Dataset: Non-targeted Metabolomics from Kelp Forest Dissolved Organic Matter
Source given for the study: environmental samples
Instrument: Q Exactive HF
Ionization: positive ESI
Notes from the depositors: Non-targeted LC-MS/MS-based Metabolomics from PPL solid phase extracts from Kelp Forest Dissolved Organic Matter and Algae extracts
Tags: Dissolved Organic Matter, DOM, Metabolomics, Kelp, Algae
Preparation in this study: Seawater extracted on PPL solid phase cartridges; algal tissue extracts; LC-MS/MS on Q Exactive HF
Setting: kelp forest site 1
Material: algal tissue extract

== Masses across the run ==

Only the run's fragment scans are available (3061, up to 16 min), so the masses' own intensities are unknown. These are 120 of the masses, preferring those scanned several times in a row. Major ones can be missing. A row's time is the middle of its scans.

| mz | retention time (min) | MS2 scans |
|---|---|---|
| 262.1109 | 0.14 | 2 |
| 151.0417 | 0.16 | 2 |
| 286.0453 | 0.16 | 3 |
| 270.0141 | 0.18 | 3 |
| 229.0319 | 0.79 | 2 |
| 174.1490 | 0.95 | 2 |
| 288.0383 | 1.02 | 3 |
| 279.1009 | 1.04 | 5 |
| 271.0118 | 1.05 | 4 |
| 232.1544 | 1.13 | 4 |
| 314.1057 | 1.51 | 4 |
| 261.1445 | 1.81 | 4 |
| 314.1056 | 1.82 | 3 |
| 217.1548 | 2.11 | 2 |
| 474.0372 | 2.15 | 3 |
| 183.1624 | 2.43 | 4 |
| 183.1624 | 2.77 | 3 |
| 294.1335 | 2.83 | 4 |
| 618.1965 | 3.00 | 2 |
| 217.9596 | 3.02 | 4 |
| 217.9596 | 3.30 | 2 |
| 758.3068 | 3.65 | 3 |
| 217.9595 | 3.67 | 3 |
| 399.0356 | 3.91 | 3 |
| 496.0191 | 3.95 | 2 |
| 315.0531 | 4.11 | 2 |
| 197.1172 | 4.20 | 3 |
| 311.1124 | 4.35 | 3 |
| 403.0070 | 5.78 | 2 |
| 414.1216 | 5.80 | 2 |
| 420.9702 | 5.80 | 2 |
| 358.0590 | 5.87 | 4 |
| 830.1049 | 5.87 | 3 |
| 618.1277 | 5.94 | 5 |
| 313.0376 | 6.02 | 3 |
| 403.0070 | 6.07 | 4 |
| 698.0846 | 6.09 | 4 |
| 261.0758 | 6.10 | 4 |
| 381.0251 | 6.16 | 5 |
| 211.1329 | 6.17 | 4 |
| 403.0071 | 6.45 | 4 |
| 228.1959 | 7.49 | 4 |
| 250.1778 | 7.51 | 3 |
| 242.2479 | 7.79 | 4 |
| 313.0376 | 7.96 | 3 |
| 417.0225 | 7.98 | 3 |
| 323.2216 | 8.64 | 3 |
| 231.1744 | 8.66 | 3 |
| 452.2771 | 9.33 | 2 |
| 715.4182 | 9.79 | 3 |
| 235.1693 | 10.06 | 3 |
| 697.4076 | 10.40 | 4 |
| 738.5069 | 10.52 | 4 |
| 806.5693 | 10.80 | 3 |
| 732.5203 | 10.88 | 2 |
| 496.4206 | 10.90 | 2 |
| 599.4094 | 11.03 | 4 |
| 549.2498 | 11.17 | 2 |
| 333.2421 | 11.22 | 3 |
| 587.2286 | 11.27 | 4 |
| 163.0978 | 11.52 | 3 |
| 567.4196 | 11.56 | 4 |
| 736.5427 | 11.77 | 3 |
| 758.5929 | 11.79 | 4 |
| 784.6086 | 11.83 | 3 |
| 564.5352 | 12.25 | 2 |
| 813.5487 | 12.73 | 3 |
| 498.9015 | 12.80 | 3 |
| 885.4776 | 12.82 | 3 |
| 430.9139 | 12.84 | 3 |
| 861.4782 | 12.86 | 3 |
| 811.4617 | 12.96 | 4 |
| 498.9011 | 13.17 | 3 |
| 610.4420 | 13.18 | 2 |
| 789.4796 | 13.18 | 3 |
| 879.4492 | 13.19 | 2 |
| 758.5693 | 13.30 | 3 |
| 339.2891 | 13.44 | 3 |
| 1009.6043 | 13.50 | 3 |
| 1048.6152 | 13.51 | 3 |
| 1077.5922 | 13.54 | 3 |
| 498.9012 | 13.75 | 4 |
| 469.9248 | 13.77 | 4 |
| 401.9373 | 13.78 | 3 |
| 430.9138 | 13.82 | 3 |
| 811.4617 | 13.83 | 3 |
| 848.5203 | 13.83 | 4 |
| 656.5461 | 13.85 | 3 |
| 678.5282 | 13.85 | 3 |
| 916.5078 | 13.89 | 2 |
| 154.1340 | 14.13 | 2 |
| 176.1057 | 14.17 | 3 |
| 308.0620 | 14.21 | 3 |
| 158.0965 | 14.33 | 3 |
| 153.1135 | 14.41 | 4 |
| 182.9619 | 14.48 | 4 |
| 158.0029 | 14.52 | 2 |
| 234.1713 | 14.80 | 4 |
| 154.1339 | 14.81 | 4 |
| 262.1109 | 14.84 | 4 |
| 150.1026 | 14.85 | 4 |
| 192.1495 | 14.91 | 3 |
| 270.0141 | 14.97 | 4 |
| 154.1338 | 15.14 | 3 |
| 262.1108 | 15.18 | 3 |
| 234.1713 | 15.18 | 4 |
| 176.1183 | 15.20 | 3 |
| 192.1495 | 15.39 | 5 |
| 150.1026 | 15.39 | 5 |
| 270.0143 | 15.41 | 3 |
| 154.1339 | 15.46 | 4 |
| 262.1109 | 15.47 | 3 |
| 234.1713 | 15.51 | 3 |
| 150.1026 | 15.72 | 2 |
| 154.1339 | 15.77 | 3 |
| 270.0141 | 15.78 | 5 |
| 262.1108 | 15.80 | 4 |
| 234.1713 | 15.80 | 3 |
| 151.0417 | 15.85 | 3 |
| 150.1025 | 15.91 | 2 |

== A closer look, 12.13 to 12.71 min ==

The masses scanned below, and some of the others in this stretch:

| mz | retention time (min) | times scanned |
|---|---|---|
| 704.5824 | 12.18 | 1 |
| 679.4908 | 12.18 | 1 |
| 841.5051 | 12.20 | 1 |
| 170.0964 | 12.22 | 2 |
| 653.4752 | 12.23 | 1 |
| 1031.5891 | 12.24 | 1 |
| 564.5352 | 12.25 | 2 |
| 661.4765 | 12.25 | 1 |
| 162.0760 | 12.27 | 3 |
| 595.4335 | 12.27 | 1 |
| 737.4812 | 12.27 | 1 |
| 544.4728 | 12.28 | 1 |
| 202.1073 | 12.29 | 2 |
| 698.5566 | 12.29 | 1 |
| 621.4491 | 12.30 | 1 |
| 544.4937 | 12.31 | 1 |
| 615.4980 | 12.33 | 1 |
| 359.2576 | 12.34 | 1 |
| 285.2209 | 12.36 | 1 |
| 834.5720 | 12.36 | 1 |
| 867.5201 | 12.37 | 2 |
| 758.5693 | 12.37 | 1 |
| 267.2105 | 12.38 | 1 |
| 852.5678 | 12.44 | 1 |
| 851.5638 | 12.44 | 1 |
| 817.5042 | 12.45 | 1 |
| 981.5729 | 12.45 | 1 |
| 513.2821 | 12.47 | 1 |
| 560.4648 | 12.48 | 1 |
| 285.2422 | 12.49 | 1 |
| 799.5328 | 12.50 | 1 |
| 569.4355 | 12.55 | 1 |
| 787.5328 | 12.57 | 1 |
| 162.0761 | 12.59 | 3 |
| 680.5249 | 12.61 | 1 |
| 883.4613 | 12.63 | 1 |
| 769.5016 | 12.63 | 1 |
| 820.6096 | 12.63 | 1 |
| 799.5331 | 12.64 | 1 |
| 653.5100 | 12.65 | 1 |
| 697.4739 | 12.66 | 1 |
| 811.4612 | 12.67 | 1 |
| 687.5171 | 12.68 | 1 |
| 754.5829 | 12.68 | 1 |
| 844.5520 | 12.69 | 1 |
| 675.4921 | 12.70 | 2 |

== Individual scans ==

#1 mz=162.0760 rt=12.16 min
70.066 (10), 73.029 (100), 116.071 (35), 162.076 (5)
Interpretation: Composition C6H12NO4+; not identified further. Confidence 0.99.
Peak assignments: 70.066 C4H8N+ (loss of C2H4O4) | 73.029 C3H5O2+ (loss of C3H7NO2) | 116.071 C5H10NO2+ (loss of CH2O2) | 162.076 C6H12NO4+ (precursor)

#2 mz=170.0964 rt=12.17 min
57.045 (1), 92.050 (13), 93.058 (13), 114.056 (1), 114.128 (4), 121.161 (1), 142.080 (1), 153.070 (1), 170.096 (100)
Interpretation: Composition C12H12N+; not identified further. Confidence 1.00.
Peak assignments: 92.050 C6H6N+ (loss of C6H6) | 93.058 C6H7N+• | 153.070 C12H9+ (loss of NH3) | 170.096 C12H12N+ (precursor)

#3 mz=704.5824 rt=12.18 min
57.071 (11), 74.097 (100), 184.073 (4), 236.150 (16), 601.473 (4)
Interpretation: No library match. Formula candidates: C43H78NO6+ 0.79. Under C43H78NO6+: assigned ions: 236.150 C10H22NO5+, 57.071 C4H9+.

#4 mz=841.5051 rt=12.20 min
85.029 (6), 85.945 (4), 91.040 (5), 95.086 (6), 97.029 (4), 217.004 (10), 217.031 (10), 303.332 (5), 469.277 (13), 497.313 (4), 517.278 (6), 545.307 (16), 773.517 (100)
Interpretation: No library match. No confident formula. Small ions: 95.086 C7H11+, 91.040 C3H7O3+, 85.029 C4H5O2+.

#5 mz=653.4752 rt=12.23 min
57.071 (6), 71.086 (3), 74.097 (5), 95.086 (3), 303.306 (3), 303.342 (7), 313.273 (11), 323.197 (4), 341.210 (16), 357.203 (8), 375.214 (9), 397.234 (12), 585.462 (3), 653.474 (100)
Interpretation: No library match. No confident formula. Small ions: 95.086 C7H11+, 74.097 C4H12N+, 71.086 C5H11+.

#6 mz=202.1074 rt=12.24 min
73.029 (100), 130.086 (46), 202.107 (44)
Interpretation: Composition C9H16NO4+; not identified further. Confidence 0.99.
Peak assignments: 73.029 C3H5O2+ | 130.086 C6H12NO2+ (loss of C3H4O2) | 202.107 C9H16NO4+ (precursor)

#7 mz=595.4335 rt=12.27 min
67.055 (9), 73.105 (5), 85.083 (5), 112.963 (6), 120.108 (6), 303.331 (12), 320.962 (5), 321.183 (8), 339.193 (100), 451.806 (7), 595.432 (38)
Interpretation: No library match. Formula candidates: C31H64O8P+ 0.31.

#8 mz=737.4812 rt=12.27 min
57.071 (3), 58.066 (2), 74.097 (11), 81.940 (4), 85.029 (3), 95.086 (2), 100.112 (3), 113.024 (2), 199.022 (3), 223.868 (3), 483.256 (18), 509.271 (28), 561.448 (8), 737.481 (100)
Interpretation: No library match. No confident formula. Small ions: 113.024 C5H5O3+, 100.112 C6H14N+, 95.086 C7H11+, 85.029 C4H5O2+, 74.097 C4H12N+, 58.066 C3H8N+.

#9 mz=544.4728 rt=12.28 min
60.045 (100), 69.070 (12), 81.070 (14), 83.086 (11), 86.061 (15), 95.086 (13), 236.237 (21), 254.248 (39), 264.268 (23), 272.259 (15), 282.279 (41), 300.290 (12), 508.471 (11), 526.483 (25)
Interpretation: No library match. No confident formula. Small ions: 95.086 C7H11+, 86.061 C4H8NO+, 83.086 C6H11+, 81.070 C6H9+, 69.070 C5H9+.

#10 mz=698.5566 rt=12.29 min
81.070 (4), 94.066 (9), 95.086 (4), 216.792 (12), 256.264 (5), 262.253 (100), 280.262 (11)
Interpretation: Ion C40H76NO8+, likely [M+H]+ of C40H75NO8; structure open. Confidence 0.94.
Peak assignments: 81.070 C6H9+ | 94.066 C6H8N+ | 95.086 C7H11+ | 256.264 C16H34NO+ | 262.253 C18H32N+

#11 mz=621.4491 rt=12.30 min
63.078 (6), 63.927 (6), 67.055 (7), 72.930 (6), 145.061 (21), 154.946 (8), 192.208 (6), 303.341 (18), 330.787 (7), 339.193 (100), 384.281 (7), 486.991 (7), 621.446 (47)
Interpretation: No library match. No confident formula. Small ions: 145.061 C5H9N2O3+, 67.055 C5H7+.

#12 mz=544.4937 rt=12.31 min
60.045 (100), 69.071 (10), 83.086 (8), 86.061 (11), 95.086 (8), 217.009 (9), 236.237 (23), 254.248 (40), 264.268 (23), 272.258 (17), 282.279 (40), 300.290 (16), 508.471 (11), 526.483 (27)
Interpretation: Tentatively the lipid Cer 32:0;O4 (C32H65NO5, [M+H]+). Confidence 0.57.
Peak assignments: 60.045 C2H6NO+ | 69.071 C5H9+ | 83.086 C6H11+ | 86.061 C4H8NO+ | 95.086 C7H11+ | 236.237 C16H30N+ | 254.248 C16H32NO+ | 264.268 C18H34N+ | 272.258 C16H34NO2+

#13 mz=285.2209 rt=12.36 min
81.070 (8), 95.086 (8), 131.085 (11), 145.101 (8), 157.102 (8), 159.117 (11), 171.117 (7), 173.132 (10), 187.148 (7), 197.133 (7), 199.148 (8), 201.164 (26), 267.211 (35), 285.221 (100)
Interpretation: Tentatively the lipid FA 20:5 (C20H30O2, [M+H-H2O]+). Confidence 0.62.
Peak assignments: 81.070 C6H9+ | 95.086 C7H11+ | 131.085 C10H11+ | 145.101 C11H13+ | 157.102 C12H13+ | 159.117 C12H15+ | 171.117 C13H15+ | 173.132 C13H17+ | 187.148 C14H19+ (loss of C6H10O) | 197.133 C15H17+ (loss of C5H12O) | 199.148 C15H19+ (loss of C5H10O) | 201.164 C15H21+ (loss of C5H8O) | 267.211 C20H27+ (loss of H2O) | 285.221 C20H29O+ (precursor)

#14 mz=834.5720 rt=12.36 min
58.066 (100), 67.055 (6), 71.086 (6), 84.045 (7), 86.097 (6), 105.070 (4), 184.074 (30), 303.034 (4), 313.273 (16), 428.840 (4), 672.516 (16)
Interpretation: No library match. No confident formula. Small ions: 86.097 C5H12N+, 84.045 C4H6NO+, 71.086 C5H11+, 67.055 C5H7+.

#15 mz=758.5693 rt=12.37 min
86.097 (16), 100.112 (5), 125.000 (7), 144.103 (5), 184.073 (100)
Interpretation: Fragments are those of a phosphatidylcholine. Mass fits PC 34:2, C42H80NO8P, as [M+H]+. Sum composition; the individual chains are not resolved.
Peak assignments: 86.097 C5H12N+ | 100.112 C6H14N+ | 125.000 C2H6O4P+ | 144.103 C7H14NO2+ | 184.073 C5H15NO4P+

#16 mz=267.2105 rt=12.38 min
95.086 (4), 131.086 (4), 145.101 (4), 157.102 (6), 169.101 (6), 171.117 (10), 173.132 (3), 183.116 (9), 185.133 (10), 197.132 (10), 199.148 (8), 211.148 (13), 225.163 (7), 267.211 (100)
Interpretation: Appears at about the same time as scan 13, and the two masses fit one molecule, C20H30O2, as [M+H-H2O]+ there and [M+H-2H2O]+ here. So this ion is probably C20H27+.
Peak assignments: 95.086 C7H11+ | 131.086 C10H11+ | 145.101 C11H13+ | 157.102 C12H13+ | 169.101 C13H13+ (loss of C7H14) | 171.117 C13H15+ (loss of C7H12) | 183.116 C14H15+ (loss of C6H12) | 185.133 C14H17+ (loss of C6H10) | 199.148 C15H19+ (loss of C5H8) | 211.148 C16H19+ (loss of C4H8) | 225.163 C17H21+ (loss of C3H6) | 267.211 C20H27+ (precursor)

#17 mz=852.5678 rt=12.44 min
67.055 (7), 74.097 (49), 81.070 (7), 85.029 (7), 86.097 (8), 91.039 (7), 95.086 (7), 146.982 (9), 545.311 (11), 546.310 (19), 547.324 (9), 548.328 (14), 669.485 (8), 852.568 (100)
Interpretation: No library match. No confident formula. Small ions: 95.086 C7H11+, 91.039 C3H7O3+, 86.097 C5H12N+, 85.029 C4H5O2+, 81.070 C6H9+, 74.097 C4H12N+, 67.055 C5H7+.

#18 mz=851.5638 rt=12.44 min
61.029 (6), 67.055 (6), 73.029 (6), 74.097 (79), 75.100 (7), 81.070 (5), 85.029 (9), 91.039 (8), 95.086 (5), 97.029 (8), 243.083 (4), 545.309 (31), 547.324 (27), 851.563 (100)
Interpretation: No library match. No confident formula. Small ions: 97.029 C5H5O2+, 95.086 C7H11+, 91.039 C3H7O3+, 85.029 C4H5O2+, 81.070 C6H9+, 74.097 C4H12N+, 73.029 C3H5O2+.

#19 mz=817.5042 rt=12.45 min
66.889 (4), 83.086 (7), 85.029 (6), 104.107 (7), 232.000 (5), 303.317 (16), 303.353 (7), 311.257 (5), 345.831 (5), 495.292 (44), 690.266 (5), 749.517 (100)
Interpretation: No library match. No confident formula. Small ions: 104.107 C5H14NO+, 85.029 C4H5O2+, 83.086 C6H11+.

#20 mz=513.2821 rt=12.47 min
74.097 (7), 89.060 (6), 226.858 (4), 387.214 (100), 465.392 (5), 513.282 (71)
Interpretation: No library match. No confident formula. Small ions: 89.060 C4H9O2+, 74.097 C4H12N+.

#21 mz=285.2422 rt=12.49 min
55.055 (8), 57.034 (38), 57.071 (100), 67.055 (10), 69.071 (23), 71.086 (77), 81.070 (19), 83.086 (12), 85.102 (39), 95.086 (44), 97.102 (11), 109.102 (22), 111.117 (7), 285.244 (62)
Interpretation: Composition C17H33O3+; not identified further. Confidence 1.00. Likely class: Glycerolipids.
Peak assignments: 55.055 C4H7+ | 57.034 C3H5O+ | 57.071 C4H9+ | 67.055 C5H7+ | 69.071 C5H9+ | 71.086 C5H11+ | 81.070 C6H9+ | 83.086 C6H11+ | 85.102 C6H13+ | 95.086 C7H11+ | 97.102 C7H13+ | 109.102 C8H13+ | 111.117 C8H15+ | 285.244 C17H33O3+ (precursor)

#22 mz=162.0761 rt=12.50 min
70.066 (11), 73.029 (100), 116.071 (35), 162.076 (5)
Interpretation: Composition C6H12NO4+; not identified further. Confidence 0.99.
Peak assignments: 70.066 C4H8N+ (loss of C2H4O4) | 73.029 C3H5O2+ (loss of C3H7NO2) | 116.071 C5H10NO2+ (loss of CH2O2) | 162.076 C6H12NO4+ (precursor)

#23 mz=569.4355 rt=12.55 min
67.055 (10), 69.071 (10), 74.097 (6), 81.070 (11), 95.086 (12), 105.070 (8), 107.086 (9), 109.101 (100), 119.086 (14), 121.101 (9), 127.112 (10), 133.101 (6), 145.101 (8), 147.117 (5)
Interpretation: Composition C40H57O2+; not identified further. Confidence 1.00.
Peak assignments: 67.055 C5H7+ | 69.071 C5H9+ | 81.070 C6H9+ | 95.086 C7H11+ | 105.070 C8H9+ | 107.086 C8H11+ | 109.101 C8H13+ | 119.086 C9H11+ | 121.101 C9H13+ | 127.112 C8H15O+ | 133.101 C10H13+ | 145.101 C11H13+ | 147.117 C11H15+

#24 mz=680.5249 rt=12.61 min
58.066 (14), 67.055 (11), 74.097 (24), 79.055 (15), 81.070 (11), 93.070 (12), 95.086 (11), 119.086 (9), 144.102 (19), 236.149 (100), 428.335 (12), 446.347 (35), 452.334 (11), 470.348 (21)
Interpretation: Best ion formula, uncertain: C43H70NO5+. Confidence 0.56.
Peak assignments: 67.055 C5H7+ | 79.055 C6H7+ | 81.070 C6H9+ | 93.070 C7H9+ | 95.086 C7H11+ | 119.086 C9H11+ | 236.149 C10H22NO5+

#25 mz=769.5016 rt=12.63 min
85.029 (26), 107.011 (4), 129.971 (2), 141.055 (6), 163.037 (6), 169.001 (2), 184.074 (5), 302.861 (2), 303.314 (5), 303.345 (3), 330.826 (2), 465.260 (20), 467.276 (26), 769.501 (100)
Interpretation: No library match. No confident formula. Small ions: 141.055 C7H9O3+, 85.029 C4H5O2+.

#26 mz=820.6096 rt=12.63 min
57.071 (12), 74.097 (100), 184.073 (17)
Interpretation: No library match. No confident formula. Small ions: 74.097 C4H12N+, 57.071 C4H9+.

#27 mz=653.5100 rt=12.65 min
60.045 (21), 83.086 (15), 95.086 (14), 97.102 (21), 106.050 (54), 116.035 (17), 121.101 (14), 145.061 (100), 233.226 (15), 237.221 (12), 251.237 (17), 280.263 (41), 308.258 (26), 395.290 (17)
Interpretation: Tentatively CCCCCC=CCCCCCCCC(=O)OC(CCCCCCCC)CCCCCCCC(=O)NCC(=O)NC(CO)C(=O)O or a related isomer (C37H68N2O7, [M+H]+). Confidence 0.53.
Peak assignments: 60.045 C2H6NO+ | 83.086 C6H11+ | 95.086 C7H11+ | 97.102 C7H13+ | 106.050 C3H8NO3+ | 116.035 C4H6NO3+ | 121.101 C9H13+ | 145.061 C5H9N2O3+ | 251.237 C17H31O+ | 280.263 C18H34NO+

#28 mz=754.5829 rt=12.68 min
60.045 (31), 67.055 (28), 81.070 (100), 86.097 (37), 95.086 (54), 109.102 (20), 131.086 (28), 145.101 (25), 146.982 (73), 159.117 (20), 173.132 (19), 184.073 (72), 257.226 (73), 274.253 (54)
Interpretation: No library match. No confident formula. Small ions: 159.117 C12H15+, 145.101 C11H13+, 131.086 C10H11+, 109.102 C8H13+, 95.086 C7H11+, 86.097 C5H12N+, 81.070 C6H9+, 67.055 C5H7+, 60.045 C2H6NO+.

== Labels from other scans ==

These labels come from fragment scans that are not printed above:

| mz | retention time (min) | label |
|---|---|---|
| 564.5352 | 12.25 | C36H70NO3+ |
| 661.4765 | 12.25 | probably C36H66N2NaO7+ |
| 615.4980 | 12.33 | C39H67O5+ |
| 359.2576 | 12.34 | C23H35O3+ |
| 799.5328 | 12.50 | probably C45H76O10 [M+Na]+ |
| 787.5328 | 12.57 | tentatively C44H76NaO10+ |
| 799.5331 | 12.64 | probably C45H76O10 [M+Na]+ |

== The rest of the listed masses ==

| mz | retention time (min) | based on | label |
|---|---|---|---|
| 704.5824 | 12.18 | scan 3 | no label |
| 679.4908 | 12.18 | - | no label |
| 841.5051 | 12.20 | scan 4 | no label |
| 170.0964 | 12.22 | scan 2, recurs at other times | C12H12N+ (perhaps background, or a peak's tail) |
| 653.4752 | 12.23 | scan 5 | no label |
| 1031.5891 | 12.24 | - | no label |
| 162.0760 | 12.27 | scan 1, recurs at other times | C6H12NO4+ (perhaps background, or a peak's tail) |
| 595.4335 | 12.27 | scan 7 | no label |
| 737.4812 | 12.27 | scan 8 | no label |
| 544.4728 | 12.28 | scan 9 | no label |
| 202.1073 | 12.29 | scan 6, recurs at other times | C9H16NO4+ (perhaps background, or a peak's tail) |
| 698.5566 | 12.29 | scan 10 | probably C40H75NO8 [M+H]+ |
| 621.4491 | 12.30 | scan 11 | no label |
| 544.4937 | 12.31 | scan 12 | tentatively Cer 32:0;O4, C32H65NO5 [M+H]+ |
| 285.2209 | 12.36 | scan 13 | tentatively FA 20:5, C20H30O2 [M+H-H2O]+ |
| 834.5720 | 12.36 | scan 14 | no label |
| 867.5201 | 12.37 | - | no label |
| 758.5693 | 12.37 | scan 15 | PC 34:2, C42H80NO8P [M+H]+ |
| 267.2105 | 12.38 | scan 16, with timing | probably [M+H-2H2O]+ of the molecule that gives 285.2209 (tentatively FA 20:5) |
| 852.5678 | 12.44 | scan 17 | no label |
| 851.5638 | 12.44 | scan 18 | no label |
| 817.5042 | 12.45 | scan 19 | no label |
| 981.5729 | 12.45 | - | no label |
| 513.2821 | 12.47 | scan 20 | no label |
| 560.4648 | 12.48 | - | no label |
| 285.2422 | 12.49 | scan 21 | C17H33O3+ |
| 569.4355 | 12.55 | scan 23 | C40H57O2+ |
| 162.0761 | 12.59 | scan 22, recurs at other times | C6H12NO4+ (perhaps background, or a peak's tail) |
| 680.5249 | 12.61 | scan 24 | tentatively C43H70NO5+ |
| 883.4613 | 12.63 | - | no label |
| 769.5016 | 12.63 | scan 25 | no label |
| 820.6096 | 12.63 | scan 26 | no label |
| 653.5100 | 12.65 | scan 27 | tentatively CCCCCC=CCCCCCCCC(=O)OC(CCCCCCCC)CCCCCCCC(=O)NCC(=O)NC(CO)C(=O)O or an isomer, C37H68N2O7 [M+H]+ |
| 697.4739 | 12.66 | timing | probably [M+2Na-H]+ of the molecule that gives 653.5100 (C37H68N2O7) |
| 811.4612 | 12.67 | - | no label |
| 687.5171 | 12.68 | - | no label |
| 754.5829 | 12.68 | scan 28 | no label |
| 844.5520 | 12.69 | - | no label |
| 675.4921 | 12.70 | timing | probably [M+Na]+ of the molecule that gives 653.5100 (C37H68N2O7) |

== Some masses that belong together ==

- At 12.36 min, 2 masses probably come from one molecule, tentatively FA 20:5 (C20H30O2): 285.2209 [M+H-H2O]+ and 267.2105 [M+H-2H2O]+.
- At 12.65 min, 3 masses probably come from one molecule, tentatively CCCCCC=CCCCCCCCC(=O)OC(CCCCCCCC)CCCCCCCC(=O)NCC(=O)NC(CO)C(=O)O or an isomer (C37H68N2O7): 653.5100 [M+H]+, 675.4921 [M+Na]+ and 697.4739 [M+2Na-H]+.